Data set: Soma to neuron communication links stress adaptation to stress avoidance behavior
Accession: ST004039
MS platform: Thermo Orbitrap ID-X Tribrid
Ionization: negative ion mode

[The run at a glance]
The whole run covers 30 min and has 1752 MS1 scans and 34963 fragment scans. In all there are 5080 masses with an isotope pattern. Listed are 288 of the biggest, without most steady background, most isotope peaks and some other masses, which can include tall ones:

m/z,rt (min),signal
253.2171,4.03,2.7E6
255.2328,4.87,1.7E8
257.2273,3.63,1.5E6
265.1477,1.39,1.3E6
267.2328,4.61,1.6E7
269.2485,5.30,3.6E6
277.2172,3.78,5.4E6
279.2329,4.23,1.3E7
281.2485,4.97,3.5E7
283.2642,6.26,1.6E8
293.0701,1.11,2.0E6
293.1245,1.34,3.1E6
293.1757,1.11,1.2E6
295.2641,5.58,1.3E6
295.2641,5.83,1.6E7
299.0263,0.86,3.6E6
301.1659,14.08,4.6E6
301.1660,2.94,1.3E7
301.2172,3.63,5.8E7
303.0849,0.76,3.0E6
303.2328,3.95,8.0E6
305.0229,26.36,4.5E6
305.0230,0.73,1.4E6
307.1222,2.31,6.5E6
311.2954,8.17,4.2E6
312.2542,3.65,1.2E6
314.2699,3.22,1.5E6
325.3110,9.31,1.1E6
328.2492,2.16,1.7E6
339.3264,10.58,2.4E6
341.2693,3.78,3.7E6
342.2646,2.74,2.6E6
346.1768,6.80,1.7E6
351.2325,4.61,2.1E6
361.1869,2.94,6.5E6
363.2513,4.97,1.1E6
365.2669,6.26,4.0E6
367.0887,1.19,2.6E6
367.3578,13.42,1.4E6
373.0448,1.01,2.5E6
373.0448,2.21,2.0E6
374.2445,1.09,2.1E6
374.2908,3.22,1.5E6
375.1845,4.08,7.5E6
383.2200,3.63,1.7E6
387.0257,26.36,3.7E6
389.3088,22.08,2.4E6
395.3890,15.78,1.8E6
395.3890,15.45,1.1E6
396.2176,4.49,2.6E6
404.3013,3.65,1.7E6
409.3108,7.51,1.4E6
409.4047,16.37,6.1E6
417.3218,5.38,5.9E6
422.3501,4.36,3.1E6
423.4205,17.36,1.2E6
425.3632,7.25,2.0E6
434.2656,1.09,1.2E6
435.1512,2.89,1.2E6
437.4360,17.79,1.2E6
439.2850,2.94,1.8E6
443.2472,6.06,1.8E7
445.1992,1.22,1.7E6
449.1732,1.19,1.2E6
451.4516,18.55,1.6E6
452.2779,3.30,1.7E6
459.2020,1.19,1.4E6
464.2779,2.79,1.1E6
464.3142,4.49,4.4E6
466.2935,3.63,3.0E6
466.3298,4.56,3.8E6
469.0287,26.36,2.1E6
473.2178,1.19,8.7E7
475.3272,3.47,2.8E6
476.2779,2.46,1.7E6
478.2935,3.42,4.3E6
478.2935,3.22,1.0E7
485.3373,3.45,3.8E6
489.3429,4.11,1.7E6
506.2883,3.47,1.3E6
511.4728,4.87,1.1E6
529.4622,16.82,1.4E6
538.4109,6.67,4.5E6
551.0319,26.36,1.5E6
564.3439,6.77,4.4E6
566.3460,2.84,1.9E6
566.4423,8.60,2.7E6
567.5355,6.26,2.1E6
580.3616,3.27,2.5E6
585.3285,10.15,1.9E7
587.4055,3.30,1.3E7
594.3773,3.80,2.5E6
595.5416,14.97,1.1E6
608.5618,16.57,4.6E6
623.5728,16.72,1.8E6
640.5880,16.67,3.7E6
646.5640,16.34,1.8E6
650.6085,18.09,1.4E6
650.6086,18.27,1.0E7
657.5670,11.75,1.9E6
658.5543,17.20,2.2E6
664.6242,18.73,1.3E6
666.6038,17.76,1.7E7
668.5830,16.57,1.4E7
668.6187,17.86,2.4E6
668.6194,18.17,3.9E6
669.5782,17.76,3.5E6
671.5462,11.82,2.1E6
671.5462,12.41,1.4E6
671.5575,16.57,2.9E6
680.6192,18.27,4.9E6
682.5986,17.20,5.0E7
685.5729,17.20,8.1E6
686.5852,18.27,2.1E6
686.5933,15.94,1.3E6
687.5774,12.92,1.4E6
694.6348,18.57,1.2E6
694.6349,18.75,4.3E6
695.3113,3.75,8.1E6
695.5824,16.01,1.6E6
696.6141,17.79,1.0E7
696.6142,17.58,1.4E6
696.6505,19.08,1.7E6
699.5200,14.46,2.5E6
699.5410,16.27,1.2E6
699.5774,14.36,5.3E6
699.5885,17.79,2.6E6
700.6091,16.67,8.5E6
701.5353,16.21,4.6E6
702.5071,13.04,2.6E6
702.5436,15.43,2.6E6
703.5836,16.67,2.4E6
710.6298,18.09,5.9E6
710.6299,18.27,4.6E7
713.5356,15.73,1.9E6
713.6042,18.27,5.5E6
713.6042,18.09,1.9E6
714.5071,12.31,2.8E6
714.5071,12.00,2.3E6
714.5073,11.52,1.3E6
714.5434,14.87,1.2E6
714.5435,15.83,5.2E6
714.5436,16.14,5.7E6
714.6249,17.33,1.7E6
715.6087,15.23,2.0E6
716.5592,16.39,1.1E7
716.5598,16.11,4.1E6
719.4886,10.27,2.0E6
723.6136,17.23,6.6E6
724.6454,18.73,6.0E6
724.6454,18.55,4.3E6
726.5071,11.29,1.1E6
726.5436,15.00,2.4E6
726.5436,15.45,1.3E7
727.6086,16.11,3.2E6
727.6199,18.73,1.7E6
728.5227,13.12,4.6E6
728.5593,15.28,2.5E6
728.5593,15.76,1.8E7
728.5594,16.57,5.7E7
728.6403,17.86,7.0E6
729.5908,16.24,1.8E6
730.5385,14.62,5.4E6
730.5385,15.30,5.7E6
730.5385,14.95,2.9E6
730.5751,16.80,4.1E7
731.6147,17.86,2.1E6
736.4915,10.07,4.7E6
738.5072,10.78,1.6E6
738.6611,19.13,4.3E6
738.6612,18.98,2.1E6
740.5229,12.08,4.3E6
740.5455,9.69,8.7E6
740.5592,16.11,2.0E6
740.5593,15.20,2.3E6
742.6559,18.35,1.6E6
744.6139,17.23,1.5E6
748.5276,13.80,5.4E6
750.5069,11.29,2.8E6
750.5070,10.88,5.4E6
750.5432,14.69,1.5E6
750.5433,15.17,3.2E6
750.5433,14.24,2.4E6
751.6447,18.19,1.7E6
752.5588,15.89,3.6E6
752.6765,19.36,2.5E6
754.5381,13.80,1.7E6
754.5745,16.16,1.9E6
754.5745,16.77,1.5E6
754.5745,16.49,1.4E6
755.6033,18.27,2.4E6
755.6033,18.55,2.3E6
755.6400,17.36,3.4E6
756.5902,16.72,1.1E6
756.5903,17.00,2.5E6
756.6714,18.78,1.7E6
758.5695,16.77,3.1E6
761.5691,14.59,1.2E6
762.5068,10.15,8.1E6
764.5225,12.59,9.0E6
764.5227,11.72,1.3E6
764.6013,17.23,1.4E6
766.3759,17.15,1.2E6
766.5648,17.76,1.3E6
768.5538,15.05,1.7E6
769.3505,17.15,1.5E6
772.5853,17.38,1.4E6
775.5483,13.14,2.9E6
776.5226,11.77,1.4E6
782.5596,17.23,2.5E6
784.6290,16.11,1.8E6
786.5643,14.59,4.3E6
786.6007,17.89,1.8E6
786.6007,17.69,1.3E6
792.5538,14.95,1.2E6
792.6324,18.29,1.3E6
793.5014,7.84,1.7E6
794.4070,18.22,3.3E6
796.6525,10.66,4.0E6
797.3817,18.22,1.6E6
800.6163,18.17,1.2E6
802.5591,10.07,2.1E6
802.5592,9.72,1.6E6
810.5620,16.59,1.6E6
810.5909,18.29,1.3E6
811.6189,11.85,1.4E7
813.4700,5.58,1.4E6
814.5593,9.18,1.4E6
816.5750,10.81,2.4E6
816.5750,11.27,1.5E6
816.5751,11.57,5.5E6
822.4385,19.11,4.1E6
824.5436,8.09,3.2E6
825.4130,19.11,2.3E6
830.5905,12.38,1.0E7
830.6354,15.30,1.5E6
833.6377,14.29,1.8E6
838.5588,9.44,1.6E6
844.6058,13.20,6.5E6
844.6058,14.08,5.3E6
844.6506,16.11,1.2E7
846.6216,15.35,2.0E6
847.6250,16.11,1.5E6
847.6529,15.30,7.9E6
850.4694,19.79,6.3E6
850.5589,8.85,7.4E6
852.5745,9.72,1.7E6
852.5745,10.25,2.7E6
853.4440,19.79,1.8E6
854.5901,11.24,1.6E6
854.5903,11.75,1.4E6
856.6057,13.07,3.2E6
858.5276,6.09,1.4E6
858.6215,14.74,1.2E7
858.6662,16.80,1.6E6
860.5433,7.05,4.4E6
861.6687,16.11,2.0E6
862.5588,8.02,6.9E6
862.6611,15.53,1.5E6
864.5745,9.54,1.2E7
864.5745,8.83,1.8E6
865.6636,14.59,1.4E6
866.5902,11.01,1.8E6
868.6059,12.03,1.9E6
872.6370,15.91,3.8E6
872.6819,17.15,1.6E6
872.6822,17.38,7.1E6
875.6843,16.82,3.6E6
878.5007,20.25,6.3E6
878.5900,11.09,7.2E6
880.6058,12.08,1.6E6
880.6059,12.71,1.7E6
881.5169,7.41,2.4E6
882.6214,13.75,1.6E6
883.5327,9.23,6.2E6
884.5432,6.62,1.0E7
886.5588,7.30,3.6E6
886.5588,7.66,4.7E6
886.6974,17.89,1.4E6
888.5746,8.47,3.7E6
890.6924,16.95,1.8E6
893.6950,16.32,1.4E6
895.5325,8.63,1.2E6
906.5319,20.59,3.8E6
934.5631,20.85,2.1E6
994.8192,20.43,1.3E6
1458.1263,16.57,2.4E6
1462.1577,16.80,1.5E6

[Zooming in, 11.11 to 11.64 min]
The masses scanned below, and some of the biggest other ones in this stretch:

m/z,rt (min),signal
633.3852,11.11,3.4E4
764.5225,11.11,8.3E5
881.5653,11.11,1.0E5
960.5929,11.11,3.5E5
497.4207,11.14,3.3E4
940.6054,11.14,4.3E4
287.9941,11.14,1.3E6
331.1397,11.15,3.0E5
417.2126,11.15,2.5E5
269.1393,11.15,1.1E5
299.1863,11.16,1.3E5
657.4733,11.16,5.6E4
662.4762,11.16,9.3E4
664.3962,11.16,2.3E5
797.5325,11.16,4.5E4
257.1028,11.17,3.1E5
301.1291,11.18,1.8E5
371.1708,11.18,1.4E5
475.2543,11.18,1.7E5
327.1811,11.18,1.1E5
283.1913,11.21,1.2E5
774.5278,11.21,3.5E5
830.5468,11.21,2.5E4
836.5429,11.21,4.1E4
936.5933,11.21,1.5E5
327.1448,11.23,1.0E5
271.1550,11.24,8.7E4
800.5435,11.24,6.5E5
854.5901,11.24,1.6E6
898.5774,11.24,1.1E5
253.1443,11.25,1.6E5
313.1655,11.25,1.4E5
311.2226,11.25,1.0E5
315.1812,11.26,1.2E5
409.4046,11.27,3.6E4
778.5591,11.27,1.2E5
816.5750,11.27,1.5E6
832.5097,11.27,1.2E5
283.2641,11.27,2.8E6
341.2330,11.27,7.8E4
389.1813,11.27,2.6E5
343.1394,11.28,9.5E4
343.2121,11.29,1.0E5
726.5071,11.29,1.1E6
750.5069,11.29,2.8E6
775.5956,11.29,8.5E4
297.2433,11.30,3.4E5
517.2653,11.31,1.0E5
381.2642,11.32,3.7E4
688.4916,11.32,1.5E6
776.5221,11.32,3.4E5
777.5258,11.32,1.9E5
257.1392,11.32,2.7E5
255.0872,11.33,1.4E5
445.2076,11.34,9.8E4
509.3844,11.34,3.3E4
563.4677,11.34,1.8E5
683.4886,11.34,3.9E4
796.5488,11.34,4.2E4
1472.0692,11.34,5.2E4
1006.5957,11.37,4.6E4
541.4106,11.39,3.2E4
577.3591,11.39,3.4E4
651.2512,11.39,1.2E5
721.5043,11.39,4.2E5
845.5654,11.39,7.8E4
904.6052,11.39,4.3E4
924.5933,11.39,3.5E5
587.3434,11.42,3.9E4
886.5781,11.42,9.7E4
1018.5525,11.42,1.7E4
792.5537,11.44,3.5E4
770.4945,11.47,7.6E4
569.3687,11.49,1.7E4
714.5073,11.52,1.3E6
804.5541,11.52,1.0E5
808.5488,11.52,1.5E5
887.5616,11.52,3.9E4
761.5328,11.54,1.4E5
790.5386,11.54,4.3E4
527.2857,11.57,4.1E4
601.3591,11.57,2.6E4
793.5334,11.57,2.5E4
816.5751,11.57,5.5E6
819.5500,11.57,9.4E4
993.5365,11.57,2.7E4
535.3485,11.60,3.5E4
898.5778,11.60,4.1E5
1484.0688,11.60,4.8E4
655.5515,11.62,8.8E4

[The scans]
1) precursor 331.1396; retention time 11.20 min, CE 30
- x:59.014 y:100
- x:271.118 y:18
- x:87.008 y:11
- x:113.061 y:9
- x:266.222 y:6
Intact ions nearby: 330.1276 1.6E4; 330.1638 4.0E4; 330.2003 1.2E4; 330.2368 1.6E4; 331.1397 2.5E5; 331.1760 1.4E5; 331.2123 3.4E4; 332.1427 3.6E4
Composition C15H23O8-; not identified further. Confidence 0.99.
Peaks:
- 271.118: C13H19O6- loss of C2H4O2
- 113.061: C6H9O2-
- 87.008: C3H3O3-
- 59.014: C2H3O2-

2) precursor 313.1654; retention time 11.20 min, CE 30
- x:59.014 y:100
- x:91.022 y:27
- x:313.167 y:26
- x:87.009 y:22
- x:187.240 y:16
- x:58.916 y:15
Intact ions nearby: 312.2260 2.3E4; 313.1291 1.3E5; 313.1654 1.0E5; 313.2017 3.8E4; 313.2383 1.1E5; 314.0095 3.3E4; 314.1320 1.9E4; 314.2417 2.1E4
Composition C16H25O6-; not identified further. Confidence 0.90.
Peaks:
- 313.167: C16H25O6- precursor
- 87.009: C3H3O3-
- 59.014: C2H3O2-

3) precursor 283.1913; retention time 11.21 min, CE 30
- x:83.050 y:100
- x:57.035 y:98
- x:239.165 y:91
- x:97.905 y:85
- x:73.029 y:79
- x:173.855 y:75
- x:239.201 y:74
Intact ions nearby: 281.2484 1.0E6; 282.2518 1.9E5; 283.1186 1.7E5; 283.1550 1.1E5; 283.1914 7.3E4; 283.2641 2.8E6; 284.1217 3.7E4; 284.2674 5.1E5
Composition C16H27O4-; not identified further. Confidence 0.90.
Chance of each structure for C16H28O4 [M-H]-:
- 2-(2,4,6-trimethylnon-3-en-2-yl)butanedioic acid, CCCC(C)CC(C)=CC(C)(C)C(CC(=O)O)C(=O)O: 16%
- 3-decylidene-5,5-bis(hydroxymethyl)oxolan-2-one, CCCCCCCCCC=C1CC(CO)(CO)OC1=O: 7%
- 2-(2-methylidenedodecyl)propanedioic acid, C=C(CCCCCCCCCC)CC(C(=O)O)C(=O)O: 4%
- none of these: 73%
Peaks:
- 239.201: C15H27O2- loss of CO2
- 239.165: C14H23O3- loss of C2H4O
- 83.050: C5H7O-
- 73.029: C3H5O2-
- 57.035: C3H5O-

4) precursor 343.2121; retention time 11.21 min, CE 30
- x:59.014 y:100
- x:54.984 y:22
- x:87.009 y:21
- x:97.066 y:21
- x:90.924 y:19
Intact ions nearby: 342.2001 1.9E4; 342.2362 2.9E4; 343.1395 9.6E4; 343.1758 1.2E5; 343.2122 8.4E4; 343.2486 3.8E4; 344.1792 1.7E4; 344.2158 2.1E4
Composition C18H31O6-; not identified further. Confidence 0.98.
Peaks:
- 97.066: C6H9O-
- 87.009: C3H3O3-
- 59.014: C2H3O2-

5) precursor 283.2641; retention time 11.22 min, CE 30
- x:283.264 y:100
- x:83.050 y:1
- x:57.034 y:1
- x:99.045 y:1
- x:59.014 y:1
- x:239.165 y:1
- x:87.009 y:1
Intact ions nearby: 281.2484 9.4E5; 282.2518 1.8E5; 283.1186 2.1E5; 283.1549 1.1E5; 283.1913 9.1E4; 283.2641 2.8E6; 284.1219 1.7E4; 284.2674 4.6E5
Composition C18H35O2-; not identified further. Possibly formed in the source. Confidence 0.99.
Peaks:
- 283.264: C18H35O2- precursor
- 99.045: C5H7O2- loss of C13H28
- 83.050: C5H7O-
- 59.014: C2H3O2-
- 57.034: C3H5O-

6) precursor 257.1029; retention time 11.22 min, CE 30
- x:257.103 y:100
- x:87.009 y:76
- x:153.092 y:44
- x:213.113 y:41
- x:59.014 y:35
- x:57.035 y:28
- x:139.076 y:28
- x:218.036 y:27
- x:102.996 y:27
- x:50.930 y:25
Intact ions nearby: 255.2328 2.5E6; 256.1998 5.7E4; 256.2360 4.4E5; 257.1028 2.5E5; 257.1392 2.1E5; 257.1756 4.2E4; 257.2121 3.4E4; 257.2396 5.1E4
Composition C12H17O6-; not identified further. Confidence 0.99.
Peaks:
- 257.103: C12H17O6- precursor
- 213.113: C11H17O4- loss of CO2
- 153.092: C9H13O2- loss of C3H4O4
- 139.076: C8H11O2- loss of C4H6O4
- 87.009: C3H3O3- loss of C9H14O3
- 59.014: C2H3O2- loss of C10H14O4
- 57.035: C3H5O-

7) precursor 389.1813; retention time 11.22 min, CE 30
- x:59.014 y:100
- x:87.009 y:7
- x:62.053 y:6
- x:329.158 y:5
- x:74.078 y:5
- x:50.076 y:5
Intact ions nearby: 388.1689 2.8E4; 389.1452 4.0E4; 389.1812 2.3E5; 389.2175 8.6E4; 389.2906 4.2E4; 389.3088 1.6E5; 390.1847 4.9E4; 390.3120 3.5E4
Composition C18H29O9-; not identified further. Confidence 0.98.
Peaks:
- 87.009: C3H3O3-
- 59.014: C2H3O2-

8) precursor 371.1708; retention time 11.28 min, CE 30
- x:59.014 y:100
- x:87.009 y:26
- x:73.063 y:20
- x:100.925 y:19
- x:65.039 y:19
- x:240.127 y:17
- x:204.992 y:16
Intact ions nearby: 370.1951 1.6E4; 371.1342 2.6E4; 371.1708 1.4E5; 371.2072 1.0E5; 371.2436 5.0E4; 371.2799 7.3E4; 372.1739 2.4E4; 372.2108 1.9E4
Ion formula probably C18H27O8-. Confidence 0.65. The spectrum may be mixed.
Peaks:
- 87.009: C3H3O3-
- 65.039: C5H5-
- 59.014: C2H3O2-

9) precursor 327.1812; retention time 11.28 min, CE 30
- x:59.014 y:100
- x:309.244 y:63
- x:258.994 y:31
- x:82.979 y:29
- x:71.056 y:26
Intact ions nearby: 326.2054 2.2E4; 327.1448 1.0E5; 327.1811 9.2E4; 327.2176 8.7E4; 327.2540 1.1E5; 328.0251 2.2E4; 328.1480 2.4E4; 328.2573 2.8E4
Ion formula probably C17H27O6-. A better scan would help confirm this. The spectrum may be mixed.

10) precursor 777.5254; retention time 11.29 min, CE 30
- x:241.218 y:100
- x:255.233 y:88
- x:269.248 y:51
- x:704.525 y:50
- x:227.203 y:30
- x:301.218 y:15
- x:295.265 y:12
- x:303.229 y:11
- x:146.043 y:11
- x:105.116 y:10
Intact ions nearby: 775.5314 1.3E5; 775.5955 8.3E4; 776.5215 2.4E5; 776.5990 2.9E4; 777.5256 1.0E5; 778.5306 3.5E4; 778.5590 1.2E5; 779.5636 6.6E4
Ion formula probably C44H75NO8P-.

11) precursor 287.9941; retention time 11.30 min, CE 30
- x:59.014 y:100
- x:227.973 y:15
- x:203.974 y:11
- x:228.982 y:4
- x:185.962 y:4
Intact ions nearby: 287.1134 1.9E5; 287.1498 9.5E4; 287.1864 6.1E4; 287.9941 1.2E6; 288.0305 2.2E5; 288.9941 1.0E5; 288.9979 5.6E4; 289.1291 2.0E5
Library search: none. Ranked ion formulas (unconfirmed): C8H8N3O5P2-, score 0.64. The first would be C8H9N3O5P2 as [M-H]-. Assuming C8H8N3O5P2-: assigned ions: 227.973 C6H4N3O3P2-, 203.974 C4H4N3O3P2-, 59.014 C2H3O2-. Losses from the precursor: C2H4O2 to 227.973.

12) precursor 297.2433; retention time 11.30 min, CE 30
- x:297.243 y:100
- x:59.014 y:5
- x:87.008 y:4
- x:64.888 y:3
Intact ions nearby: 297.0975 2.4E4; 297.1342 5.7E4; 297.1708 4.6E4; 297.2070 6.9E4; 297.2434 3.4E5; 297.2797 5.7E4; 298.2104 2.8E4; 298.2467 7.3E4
Ion formula probably C18H33O3-. Confidence 0.87.
Peaks:
- 297.243: C18H33O3- precursor
- 87.008: C3H3O3-
- 59.014: C2H3O2-

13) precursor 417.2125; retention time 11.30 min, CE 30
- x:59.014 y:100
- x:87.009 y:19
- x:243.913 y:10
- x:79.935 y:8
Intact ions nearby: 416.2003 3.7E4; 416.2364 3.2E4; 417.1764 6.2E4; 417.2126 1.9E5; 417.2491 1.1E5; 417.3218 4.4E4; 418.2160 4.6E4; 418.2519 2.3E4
Composition C20H33O9-; not identified further. A better scan would help confirm this. Confidence 0.95. The spectrum may be mixed.
Peaks:
- 87.009: C3H3O3-
- 59.014: C2H3O2-

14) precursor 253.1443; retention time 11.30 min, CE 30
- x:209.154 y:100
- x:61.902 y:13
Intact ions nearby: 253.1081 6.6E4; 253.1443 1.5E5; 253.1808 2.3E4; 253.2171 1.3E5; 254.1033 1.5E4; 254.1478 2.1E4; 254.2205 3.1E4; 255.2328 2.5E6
Composition C14H21O4-; not identified further. A better scan would help confirm this. Confidence 0.98. The spectrum may be mixed.
Chance of each structure for C14H22O4 [M-H]-:
- C=C1C(=O)OC(CCCCCCCC)C1C(=O)O: 11%
- none of these: 89%
Peaks:
- 209.154: C13H21O2- loss of CO2

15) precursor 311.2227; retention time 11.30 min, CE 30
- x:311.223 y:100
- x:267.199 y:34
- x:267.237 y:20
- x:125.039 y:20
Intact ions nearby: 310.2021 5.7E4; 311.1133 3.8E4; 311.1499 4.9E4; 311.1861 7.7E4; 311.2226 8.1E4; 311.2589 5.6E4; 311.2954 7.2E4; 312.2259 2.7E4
Ion formula probably C18H31O4-. A better scan would help confirm this. The spectrum may be mixed.

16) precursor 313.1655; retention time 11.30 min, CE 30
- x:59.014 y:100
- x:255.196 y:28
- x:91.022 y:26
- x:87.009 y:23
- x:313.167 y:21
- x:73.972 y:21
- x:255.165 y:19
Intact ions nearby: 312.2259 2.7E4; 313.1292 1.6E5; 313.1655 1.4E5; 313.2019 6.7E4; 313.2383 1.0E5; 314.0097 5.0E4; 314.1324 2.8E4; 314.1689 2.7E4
Ion formula probably C16H25O6-. A better scan would help confirm this. Confidence 0.80. The spectrum may be mixed.
Peaks:
- 313.167: C16H25O6- precursor
- 87.009: C3H3O3-
- 59.014: C2H3O2-

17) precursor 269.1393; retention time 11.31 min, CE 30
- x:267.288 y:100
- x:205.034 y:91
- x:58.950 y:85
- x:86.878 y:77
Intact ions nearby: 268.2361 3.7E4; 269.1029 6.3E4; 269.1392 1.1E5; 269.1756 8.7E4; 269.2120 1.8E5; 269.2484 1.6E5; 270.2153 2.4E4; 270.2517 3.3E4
Ion formula probably C14H21O5-. A better scan would help confirm this. The spectrum may be mixed.

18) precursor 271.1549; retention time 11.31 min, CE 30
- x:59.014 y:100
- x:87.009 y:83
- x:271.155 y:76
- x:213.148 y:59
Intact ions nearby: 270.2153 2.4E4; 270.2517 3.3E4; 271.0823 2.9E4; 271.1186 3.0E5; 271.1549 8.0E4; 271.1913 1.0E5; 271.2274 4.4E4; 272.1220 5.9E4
Ion formula probably C14H23O5-. Confidence 0.62. The spectrum may be mixed.
Peaks:
- 271.155: C14H23O5- precursor
- 87.009: C3H3O3- loss of C11H20O2
- 59.014: C2H3O2-

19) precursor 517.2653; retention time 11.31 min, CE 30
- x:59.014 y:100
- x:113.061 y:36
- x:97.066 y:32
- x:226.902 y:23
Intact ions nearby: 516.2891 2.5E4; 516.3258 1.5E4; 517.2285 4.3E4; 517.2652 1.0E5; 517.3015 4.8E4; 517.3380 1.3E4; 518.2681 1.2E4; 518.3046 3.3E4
Ion formula probably C25H41O11-. A better scan would help confirm this. Confidence 0.71. The spectrum may be mixed.
Peaks:
- 113.061: C6H9O2-
- 97.066: C6H9O-
- 59.014: C2H3O2-

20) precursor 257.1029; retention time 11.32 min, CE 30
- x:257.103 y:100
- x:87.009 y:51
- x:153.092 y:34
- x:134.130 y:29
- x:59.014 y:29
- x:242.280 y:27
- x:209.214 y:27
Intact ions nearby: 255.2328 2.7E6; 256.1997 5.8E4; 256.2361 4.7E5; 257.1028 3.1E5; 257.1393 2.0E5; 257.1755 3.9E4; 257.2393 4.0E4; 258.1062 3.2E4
Ion formula probably C12H17O6-. Confidence 0.65. The spectrum may be mixed.
Peaks:
- 257.103: C12H17O6- precursor
- 153.092: C9H13O2- loss of C3H4O4
- 87.009: C3H3O3- loss of C9H14O3
- 59.014: C2H3O2- loss of C10H14O4

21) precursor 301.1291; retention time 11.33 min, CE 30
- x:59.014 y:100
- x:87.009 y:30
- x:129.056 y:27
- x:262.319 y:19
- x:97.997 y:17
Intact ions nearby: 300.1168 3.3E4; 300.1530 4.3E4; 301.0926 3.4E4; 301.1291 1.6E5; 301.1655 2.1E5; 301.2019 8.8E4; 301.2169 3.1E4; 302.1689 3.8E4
Ion formula probably C14H21O7-. Confidence 0.68. The spectrum may be mixed.
Peaks:
- 129.056: C6H9O3- loss of C8H12O4
- 87.009: C3H3O3-
- 59.014: C2H3O2-

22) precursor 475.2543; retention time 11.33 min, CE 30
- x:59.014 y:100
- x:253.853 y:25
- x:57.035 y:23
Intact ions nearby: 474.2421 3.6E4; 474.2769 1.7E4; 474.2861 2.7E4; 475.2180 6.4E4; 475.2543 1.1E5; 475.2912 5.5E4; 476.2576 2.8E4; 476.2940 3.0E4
Ion formula probably C23H39O10-. Confidence 0.80. The spectrum may be mixed.
Peaks:
- 59.014: C2H3O2-
- 57.035: C3H5O-

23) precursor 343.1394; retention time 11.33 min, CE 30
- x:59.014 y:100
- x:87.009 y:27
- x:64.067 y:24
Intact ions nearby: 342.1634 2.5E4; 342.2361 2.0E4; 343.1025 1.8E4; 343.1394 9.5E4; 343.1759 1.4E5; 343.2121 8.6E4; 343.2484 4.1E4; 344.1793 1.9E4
Ion formula probably C16H23O8-. Confidence 0.89. The spectrum may be mixed.
Peaks:
- 87.009: C3H3O3-
- 59.014: C2H3O2-

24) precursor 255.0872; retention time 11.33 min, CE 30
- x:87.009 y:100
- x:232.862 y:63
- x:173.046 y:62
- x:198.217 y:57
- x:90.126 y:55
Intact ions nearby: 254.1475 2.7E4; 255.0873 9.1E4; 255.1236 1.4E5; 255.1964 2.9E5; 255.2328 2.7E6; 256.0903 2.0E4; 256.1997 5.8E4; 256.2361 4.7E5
Ion formula probably C12H15O6-. The spectrum may be mixed.

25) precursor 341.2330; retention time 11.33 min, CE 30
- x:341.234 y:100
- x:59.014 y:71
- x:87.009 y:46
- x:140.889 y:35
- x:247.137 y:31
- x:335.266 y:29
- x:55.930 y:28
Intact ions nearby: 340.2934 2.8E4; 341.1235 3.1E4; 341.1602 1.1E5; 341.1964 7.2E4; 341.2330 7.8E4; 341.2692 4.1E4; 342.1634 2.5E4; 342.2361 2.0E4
Ion formula probably C19H33O5-. The spectrum may be mixed.

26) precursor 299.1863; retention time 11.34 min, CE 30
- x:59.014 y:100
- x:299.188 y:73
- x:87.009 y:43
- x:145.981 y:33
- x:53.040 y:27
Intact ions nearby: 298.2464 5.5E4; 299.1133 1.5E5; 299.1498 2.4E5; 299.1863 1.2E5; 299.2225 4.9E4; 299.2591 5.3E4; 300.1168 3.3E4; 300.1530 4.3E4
Ion formula probably C16H27O5-. Confidence 0.54. The spectrum may be mixed.
Peaks:
- 299.188: C16H27O5- precursor
- 87.009: C3H3O3-
- 59.014: C2H3O2-
- 53.040: C4H5-

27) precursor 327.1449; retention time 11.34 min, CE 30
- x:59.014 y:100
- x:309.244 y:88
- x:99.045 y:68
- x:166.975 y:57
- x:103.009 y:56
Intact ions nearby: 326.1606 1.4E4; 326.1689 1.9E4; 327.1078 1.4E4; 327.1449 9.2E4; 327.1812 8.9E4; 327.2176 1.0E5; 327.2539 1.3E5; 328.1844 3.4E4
Ion formula probably C16H23O7-. A better scan would help confirm this. The spectrum may be mixed.

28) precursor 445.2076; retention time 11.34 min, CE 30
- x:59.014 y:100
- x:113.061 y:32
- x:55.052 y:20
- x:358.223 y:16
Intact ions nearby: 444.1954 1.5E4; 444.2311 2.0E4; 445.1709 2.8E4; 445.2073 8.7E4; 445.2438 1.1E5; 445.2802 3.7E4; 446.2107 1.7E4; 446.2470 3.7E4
Ion formula probably C21H33O10-. A better scan would help confirm this. Confidence 0.83. The spectrum may be mixed.
Peaks:
- 113.061: C6H9O2-
- 59.014: C2H3O2-

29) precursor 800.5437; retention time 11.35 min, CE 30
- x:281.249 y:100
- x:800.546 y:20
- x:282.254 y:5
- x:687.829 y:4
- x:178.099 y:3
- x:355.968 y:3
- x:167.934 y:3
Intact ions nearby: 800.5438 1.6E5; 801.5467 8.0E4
Ion formula probably C43H79NO10P-. Confidence 0.69.
Chance of each structure for C43H80NO10P [M-H]-:
- CCCCCCCCC=CCCCCCCCC(=O)OCC(COP(=O)(O)OCC(N)C(=O)OC)OC(=O)CCCCCCCC=CCCCCCCCC: 15%
- CCCCCCCCC=CCCCCCCCC(=O)OCC(COC(=O)CCCCCCCC=CCCCCCCCC)COP(=O)(O)OCC(N)C(=O)O: 5%
- none of these: 80%
Peaks:
- 800.546: C43H79NO10P- precursor
- 281.249: C18H33O2-

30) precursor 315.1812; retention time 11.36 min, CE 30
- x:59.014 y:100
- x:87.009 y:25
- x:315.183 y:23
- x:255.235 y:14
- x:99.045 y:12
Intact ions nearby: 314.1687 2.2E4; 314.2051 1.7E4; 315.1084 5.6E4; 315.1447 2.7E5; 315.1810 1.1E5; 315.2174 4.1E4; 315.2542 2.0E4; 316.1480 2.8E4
Ion formula probably C16H27O6-. Confidence 0.66. The spectrum may be mixed.
Peaks:
- 315.183: C16H27O6- precursor
- 99.045: C5H7O2-
- 87.009: C3H3O3-
- 59.014: C2H3O2-

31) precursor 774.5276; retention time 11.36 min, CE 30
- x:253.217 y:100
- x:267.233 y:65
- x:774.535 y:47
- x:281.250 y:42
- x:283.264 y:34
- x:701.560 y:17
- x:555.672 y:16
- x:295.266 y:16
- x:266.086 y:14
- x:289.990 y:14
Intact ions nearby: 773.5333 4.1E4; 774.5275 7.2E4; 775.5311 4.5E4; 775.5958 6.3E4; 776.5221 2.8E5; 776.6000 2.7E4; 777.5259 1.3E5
Ion formula probably C41H77NO10P-. Confidence 0.64.
Peaks:
- 774.535: C41H77NO10P- precursor
- 283.264: C18H35O2-
- 267.233: C17H31O2-
- 253.217: C16H29O2-

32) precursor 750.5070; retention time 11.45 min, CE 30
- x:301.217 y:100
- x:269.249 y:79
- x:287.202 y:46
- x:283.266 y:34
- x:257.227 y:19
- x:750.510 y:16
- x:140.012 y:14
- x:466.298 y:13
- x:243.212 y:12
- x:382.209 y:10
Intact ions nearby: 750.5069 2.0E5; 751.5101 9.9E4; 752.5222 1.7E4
[M-H]- of PE 37:5, C42H74NO8P (rule-based lipid annotation). Sum composition; the individual chains are not resolved.
Peaks:
- 750.510: C42H73NO8P- precursor
- 301.217: C20H29O2-
- 287.202: C19H27O2-
- 269.249: C17H33O2-
- 257.227: C19H29-
- 243.212: C18H27-
- 140.012: C2H7NO4P-

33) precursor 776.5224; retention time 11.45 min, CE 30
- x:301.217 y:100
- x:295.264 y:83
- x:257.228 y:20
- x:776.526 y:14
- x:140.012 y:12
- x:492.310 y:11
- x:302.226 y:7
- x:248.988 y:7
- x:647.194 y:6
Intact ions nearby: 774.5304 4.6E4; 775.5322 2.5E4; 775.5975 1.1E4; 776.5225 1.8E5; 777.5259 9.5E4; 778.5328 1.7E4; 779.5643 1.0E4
Level 3: PE 19:1_20:5 | C44H76NO8P | [M-H]-. Chain lengths come from the fragments; sn-positions and double-bond positions are open.
Peaks:
- 776.526: C44H75NO8P- precursor
- 492.310: C24H47NO7P-
- 301.217: C20H29O2-
- 295.264: C19H35O2-
- 257.228: C19H29-
- 140.012: C2H7NO4P-

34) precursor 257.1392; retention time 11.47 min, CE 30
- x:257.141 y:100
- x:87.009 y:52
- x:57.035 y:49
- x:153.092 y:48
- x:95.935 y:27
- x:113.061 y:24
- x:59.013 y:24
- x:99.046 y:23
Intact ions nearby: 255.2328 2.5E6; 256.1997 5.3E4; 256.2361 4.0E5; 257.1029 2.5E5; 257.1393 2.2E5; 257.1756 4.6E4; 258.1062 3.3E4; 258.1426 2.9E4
Composition C13H21O5-; not identified further. Confidence 0.99.
Peaks:
- 257.141: C13H21O5- precursor
- 153.092: C9H13O2- loss of C4H8O3
- 113.061: C6H9O2- loss of C7H12O3
- 99.046: C5H7O2- loss of C8H14O3
- 87.009: C3H3O3- loss of C10H18O2
- 59.013: C2H3O2- loss of C11H18O3
- 57.035: C3H5O-

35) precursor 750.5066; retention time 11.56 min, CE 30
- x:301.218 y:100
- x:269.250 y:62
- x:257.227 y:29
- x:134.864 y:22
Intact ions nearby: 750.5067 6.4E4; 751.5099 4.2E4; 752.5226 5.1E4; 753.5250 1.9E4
Ion formula probably C42H73NO8P-.
Peaks:
- 301.218: C20H29O2-
- 257.227: C19H29-

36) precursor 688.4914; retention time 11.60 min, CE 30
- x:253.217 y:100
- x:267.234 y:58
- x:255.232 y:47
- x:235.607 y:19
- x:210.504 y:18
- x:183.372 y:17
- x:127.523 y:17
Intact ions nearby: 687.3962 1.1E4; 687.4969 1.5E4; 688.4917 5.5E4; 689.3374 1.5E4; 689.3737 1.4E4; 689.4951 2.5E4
Composition C37H71NO8P-; not identified further. Confidence 0.99. Class: Glycerophospholipids.
Peaks:
- 267.234: C17H31O2-
- 255.232: C16H31O2-
- 253.217: C16H29O2-

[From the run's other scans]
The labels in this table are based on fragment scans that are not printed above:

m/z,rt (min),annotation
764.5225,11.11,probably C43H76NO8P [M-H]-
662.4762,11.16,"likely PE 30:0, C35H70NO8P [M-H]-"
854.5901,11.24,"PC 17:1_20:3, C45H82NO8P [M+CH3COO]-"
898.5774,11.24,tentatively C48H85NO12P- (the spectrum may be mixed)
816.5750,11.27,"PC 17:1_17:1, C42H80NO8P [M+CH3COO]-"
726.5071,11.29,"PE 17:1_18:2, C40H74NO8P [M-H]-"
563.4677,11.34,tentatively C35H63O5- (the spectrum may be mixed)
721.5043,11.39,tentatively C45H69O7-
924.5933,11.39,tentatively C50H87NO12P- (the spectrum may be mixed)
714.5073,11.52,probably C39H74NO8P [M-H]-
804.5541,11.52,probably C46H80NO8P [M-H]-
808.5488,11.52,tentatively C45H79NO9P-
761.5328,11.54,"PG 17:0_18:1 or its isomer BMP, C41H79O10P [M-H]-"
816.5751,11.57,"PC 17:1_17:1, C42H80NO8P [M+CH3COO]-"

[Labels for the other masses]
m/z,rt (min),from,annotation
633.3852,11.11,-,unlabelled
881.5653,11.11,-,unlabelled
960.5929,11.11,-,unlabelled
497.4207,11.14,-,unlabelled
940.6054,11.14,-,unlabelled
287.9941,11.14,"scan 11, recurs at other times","unlabelled (perhaps background, or a peak's tail)"
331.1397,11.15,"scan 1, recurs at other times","C15H23O8- (perhaps background, or a peak's tail)"
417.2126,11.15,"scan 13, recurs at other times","probably C20H33O9- (the spectrum may be mixed) (perhaps background, or a peak's tail)"
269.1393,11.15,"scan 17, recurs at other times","tentatively C14H21O5- (the spectrum may be mixed) (perhaps background, or a peak's tail)"
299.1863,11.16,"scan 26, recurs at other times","tentatively C16H27O5- (the spectrum may be mixed) (perhaps background, or a peak's tail)"
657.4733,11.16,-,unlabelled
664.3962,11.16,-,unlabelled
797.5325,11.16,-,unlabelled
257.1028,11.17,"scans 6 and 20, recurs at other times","C12H17O6- (perhaps background, or a peak's tail)"
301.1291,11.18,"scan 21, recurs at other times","tentatively C14H21O7- (the spectrum may be mixed) (perhaps background, or a peak's tail)"
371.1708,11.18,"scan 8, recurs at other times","tentatively C18H27O8- (the spectrum may be mixed) (perhaps background, or a peak's tail)"
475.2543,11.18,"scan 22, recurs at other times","tentatively C23H39O10- (the spectrum may be mixed) (perhaps background, or a peak's tail)"
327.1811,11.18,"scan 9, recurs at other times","tentatively C17H27O6- (the spectrum may be mixed) (perhaps background, or a peak's tail)"
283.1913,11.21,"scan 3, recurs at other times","C16H27O4- (perhaps background, or a peak's tail)"
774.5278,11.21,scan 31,tentatively C41H77NO10P-
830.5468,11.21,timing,probably [M+Cl]- of the molecule that gives 854.5901 (PC 17:1_20:3)
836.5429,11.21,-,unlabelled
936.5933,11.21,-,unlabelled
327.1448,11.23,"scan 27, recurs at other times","tentatively C16H23O7- (the spectrum may be mixed) (perhaps background, or a peak's tail)"
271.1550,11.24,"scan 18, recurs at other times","tentatively C14H23O5- (the spectrum may be mixed) (perhaps background, or a peak's tail)"
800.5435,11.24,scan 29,tentatively C43H79NO10P-
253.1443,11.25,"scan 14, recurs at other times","probably C14H21O4- (the spectrum may be mixed) (perhaps background, or a peak's tail)"
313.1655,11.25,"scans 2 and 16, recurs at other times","C16H25O6- (perhaps background, or a peak's tail)"
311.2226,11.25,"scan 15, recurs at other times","tentatively C18H31O4- (the spectrum may be mixed) (perhaps background, or a peak's tail)"
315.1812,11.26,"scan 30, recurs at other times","tentatively C16H27O6- (the spectrum may be mixed) (perhaps background, or a peak's tail)"
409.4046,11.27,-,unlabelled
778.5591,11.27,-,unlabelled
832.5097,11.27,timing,probably [M-H+CH3COONa]- of the molecule that gives 750.5069 (PE 37:5)
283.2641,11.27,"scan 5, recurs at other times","C18H35O2- (perhaps background, or a peak's tail)"
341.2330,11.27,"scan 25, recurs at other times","tentatively C19H33O5- (the spectrum may be mixed) (perhaps background, or a peak's tail)"
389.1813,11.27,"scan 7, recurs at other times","C18H29O9- (perhaps background, or a peak's tail)"
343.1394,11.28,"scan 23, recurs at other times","tentatively C16H23O8- (the spectrum may be mixed) (perhaps background, or a peak's tail)"
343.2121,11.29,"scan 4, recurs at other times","C18H31O6- (perhaps background, or a peak's tail)"
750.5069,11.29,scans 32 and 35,"PE 37:5, C42H74NO8P [M-H]-"
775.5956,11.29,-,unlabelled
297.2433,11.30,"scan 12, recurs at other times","tentatively C18H33O3- (perhaps background, or a peak's tail)"
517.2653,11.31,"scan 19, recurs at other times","tentatively C25H41O11- (the spectrum may be mixed) (perhaps background, or a peak's tail)"
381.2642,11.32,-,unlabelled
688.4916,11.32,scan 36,C37H71NO8P-
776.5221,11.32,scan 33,"PE 19:1_20:5, C44H76NO8P [M-H]-"
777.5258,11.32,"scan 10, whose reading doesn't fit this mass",unlabelled
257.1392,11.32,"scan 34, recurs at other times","C13H21O5- (perhaps background, or a peak's tail)"
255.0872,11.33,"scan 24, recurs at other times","tentatively C12H15O6- (the spectrum may be mixed) (perhaps background, or a peak's tail)"
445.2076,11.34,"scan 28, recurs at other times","tentatively C21H33O10- (the spectrum may be mixed) (perhaps background, or a peak's tail)"
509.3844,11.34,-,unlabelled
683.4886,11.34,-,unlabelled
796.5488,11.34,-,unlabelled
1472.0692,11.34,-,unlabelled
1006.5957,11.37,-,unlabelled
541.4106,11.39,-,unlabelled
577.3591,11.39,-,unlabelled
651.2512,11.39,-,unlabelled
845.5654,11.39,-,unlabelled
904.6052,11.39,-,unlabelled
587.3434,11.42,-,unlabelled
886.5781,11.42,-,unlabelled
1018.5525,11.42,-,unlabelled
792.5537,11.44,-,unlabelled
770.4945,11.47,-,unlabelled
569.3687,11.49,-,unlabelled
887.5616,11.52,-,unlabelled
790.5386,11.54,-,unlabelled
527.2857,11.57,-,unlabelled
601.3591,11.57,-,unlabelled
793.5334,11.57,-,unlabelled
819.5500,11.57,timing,probably [M+NO3]- of the molecule that gives 816.5751 (PC 17:1_17:1)
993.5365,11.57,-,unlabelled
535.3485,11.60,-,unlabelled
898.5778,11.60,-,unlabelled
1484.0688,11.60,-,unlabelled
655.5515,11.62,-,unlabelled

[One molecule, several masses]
- At 11.24 min, 2 masses probably come from one molecule, PC 17:1_20:3 (C45H82NO8P): 854.5901 [M+CH3COO]- and 830.5468 [M+Cl]-.
- At 11.29 min, 2 masses probably come from one molecule, PE 37:5 (C42H74NO8P): 750.5069 [M-H]- and 832.5097 [M-H+CH3COONa]-.
- At 11.57 min, 2 masses probably come from one molecule, PC 17:1_17:1 (C42H80NO8P): 816.5751 [M+CH3COO]- and 819.5500 [M+NO3]-.